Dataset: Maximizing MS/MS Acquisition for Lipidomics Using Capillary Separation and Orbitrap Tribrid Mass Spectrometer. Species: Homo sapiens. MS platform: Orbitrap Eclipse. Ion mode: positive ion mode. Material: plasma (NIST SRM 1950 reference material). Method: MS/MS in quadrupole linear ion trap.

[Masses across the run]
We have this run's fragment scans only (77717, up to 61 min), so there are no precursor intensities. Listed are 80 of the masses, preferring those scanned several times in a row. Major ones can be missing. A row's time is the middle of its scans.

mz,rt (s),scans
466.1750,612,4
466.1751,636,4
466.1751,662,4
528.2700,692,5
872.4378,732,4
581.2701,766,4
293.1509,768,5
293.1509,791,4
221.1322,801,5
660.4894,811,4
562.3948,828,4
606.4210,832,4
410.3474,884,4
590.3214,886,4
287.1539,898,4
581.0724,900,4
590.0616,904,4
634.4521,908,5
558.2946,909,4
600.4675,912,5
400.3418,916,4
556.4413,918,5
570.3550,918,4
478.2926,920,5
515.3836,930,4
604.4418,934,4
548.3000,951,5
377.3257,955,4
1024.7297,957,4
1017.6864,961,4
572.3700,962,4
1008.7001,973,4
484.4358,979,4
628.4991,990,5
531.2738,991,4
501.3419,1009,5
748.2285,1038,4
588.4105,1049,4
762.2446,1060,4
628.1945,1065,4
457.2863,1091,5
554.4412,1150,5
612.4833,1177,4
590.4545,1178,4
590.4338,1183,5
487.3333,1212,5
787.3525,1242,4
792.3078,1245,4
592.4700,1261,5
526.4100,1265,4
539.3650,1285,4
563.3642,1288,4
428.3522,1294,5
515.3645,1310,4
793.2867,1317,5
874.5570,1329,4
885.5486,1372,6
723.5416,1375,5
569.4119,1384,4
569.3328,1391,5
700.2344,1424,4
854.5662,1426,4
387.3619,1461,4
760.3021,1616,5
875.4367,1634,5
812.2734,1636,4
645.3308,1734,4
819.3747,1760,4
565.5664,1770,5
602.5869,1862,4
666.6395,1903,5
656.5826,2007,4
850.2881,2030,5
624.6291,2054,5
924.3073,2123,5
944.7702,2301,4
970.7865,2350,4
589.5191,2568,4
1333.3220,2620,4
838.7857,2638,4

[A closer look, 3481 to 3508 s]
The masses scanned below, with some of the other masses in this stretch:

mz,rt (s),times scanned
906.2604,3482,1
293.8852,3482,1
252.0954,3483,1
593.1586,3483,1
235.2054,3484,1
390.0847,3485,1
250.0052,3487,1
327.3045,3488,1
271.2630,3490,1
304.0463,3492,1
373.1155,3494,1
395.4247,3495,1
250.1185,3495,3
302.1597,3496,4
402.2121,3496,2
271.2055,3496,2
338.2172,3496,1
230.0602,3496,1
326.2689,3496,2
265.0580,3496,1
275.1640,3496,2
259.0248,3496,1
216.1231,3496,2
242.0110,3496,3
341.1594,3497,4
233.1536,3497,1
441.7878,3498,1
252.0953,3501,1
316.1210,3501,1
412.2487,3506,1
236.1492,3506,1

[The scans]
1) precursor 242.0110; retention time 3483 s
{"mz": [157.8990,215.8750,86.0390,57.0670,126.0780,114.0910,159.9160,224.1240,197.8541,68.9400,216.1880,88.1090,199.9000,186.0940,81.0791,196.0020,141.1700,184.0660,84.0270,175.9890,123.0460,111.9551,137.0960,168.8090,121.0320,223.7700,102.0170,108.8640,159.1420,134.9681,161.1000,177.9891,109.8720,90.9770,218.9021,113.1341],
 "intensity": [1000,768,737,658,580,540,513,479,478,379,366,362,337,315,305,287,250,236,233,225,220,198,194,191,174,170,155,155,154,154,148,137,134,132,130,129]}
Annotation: No formula scored well. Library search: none.

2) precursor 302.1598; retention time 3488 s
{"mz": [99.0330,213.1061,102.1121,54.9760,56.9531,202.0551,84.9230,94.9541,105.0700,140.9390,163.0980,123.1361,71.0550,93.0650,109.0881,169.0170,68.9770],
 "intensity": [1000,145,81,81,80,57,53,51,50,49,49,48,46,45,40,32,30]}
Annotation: Ion formula C14H24NO6+; adduct and structure open. A better scan would help confirm this. Some main peaks are unassigned, so the spectrum may be mixed.

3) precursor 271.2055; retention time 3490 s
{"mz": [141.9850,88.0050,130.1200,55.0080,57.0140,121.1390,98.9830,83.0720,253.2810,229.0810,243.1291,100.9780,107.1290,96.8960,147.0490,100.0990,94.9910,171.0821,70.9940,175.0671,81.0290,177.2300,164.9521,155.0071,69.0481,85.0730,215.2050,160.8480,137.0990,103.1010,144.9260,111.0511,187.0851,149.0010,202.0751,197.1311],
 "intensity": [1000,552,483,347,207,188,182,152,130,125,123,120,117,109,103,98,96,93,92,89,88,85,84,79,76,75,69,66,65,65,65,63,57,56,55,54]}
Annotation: No formula scored well. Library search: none.

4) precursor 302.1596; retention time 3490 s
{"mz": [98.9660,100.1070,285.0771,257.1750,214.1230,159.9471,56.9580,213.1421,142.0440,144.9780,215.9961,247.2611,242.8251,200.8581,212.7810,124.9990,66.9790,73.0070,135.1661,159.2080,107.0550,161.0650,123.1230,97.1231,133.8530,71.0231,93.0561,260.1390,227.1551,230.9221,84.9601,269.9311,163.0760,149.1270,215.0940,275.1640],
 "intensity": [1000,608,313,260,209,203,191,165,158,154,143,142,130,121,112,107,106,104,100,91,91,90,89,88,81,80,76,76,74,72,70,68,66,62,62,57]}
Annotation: Ion formula C14H24NO6+; adduct and structure open. A better scan would help confirm this. Some main peaks are unassigned, so the spectrum may be mixed.

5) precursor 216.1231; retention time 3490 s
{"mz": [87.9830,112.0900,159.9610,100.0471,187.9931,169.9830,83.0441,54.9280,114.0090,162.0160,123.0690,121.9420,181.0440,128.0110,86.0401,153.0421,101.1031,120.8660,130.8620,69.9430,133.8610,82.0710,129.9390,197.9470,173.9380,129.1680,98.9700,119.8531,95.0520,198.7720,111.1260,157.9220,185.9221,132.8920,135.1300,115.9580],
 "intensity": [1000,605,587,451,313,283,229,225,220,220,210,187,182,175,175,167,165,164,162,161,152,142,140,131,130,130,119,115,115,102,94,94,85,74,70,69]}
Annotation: Best ion formula, uncertain: C10H18NO4+. Some main peaks are unassigned, so the spectrum may be mixed.

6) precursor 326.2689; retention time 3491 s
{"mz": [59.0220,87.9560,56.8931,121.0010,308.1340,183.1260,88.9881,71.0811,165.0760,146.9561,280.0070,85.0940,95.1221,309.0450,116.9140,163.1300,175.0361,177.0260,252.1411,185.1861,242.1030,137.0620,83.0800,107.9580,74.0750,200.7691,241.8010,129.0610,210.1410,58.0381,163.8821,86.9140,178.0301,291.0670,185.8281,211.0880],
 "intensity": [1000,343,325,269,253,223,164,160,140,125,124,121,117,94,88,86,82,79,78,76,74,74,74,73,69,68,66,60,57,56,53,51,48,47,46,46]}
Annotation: Best ion formula, uncertain: C19H36NO3+. Some main peaks are unassigned, so the spectrum may be mixed.

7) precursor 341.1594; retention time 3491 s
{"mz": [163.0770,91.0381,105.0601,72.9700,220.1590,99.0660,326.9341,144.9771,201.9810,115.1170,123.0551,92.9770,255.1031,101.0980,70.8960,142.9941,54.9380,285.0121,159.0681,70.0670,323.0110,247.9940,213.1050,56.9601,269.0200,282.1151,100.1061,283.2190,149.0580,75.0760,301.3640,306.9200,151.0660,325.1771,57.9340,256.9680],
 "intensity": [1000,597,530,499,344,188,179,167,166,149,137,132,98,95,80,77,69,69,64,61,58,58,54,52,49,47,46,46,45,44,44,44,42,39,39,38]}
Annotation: No formula scored well. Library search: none.

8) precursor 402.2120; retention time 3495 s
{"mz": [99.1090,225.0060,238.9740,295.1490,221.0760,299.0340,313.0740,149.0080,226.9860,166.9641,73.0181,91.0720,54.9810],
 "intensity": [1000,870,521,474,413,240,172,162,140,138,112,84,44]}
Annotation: Best ion formula, uncertain: C19H32NO8+. A better scan would help confirm this. Some main peaks are unassigned, so the spectrum may be mixed.

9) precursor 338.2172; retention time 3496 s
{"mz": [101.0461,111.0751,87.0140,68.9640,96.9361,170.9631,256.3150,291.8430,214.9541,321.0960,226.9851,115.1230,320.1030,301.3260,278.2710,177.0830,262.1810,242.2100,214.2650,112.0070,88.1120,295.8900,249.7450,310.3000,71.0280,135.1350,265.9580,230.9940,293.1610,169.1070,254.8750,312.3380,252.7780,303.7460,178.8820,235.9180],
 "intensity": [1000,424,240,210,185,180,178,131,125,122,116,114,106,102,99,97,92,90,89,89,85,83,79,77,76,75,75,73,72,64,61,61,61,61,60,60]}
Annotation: No formula scored well. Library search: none.

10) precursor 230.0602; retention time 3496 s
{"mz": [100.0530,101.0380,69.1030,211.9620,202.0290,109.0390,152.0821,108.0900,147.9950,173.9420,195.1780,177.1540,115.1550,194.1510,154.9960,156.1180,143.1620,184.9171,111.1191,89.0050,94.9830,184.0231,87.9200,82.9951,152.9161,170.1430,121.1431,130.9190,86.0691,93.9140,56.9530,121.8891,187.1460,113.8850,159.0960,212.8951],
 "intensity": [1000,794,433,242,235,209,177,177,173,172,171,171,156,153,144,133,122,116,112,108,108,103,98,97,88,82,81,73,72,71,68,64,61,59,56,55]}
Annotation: Mass differences fit C2H4 to 202.0290. No formula scored well. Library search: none.

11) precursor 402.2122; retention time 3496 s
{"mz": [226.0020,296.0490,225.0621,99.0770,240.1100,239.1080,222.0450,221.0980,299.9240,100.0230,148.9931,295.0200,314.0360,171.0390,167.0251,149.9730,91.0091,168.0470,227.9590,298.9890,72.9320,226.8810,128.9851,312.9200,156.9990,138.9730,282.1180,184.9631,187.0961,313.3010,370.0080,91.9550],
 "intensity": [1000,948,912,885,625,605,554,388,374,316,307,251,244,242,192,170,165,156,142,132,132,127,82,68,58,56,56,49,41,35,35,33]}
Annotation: Best ion formula, uncertain: C19H32NO8+. A better scan would help confirm this. Some main peaks are unassigned, so the spectrum may be mixed.

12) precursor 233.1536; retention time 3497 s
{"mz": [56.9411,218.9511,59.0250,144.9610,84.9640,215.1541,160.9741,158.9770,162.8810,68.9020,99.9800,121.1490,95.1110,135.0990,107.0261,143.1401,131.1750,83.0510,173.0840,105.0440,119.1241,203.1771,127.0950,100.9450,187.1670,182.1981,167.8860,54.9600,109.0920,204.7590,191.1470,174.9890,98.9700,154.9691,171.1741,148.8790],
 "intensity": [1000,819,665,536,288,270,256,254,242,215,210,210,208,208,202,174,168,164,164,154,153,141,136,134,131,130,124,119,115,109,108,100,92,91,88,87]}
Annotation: No formula scored well. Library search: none.

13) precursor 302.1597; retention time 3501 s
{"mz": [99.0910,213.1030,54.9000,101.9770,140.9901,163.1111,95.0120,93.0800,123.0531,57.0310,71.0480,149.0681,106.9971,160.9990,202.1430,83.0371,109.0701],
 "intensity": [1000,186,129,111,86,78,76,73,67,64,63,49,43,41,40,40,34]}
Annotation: Ion formula C14H24NO6+; adduct and structure open. A better scan would help confirm this. Some main peaks are unassigned, so the spectrum may be mixed.

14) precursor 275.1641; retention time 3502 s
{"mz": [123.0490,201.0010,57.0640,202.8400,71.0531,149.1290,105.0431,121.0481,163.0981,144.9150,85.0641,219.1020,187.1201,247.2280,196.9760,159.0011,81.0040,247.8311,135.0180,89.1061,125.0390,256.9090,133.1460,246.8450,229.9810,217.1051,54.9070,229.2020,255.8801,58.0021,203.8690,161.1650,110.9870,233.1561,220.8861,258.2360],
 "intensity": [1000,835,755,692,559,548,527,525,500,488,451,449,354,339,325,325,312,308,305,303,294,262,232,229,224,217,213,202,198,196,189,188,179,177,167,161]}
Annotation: Mass differences fit C4H8 to 219.1020. No formula scored well. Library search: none.

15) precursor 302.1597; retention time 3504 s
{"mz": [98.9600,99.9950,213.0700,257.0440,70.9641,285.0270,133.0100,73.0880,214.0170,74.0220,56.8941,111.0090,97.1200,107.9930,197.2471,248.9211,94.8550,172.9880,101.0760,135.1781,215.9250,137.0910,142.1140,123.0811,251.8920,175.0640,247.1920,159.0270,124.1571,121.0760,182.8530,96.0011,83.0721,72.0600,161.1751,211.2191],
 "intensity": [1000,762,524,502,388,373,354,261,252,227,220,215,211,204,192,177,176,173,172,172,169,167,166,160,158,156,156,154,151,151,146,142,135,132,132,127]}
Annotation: Ion formula C14H24NO6+; adduct and structure open. A better scan would help confirm this. Some main peaks are unassigned, so the spectrum may be mixed.

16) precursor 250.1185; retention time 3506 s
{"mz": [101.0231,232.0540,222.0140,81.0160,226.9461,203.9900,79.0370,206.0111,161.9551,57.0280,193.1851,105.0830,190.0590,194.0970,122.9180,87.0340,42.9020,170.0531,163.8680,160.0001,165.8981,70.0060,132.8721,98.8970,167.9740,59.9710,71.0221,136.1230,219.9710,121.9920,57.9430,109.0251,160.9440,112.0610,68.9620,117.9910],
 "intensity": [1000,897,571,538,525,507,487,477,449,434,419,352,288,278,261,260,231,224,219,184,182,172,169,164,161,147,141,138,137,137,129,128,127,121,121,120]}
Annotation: Best ion formula, uncertain: C12H16N3O3+. Some main peaks are unassigned, so the spectrum may be mixed.

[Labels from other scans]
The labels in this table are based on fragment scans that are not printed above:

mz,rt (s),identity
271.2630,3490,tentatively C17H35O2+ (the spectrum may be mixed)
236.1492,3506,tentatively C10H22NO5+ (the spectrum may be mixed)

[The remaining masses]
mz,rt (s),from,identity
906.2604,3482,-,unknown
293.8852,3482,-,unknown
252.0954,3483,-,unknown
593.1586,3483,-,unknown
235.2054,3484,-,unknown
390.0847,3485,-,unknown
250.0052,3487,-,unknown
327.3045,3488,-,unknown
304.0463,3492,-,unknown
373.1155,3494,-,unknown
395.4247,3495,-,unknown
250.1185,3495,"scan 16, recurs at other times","tentatively C12H16N3O3+ (the spectrum may be mixed) (perhaps background, or a peak's tail)"
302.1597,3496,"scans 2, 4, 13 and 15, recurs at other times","probably C14H24NO6+ (the spectrum may be mixed) (perhaps background, or a peak's tail)"
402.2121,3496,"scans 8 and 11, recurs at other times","tentatively C19H32NO8+ (the spectrum may be mixed) (perhaps background, or a peak's tail)"
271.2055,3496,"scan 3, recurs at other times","unknown (perhaps background, or a peak's tail)"
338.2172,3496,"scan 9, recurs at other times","unknown (perhaps background, or a peak's tail)"
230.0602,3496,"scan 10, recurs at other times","unknown (perhaps background, or a peak's tail)"
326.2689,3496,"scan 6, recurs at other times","tentatively C19H36NO3+ (the spectrum may be mixed) (perhaps background, or a peak's tail)"
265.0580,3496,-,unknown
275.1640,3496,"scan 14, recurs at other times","unknown (perhaps background, or a peak's tail)"
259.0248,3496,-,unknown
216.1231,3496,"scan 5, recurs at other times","tentatively C10H18NO4+ (the spectrum may be mixed) (perhaps background, or a peak's tail)"
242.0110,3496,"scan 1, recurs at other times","unknown (perhaps background, or a peak's tail)"
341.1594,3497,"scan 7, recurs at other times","unknown (perhaps background, or a peak's tail)"
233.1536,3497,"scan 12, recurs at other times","unknown (perhaps background, or a peak's tail)"
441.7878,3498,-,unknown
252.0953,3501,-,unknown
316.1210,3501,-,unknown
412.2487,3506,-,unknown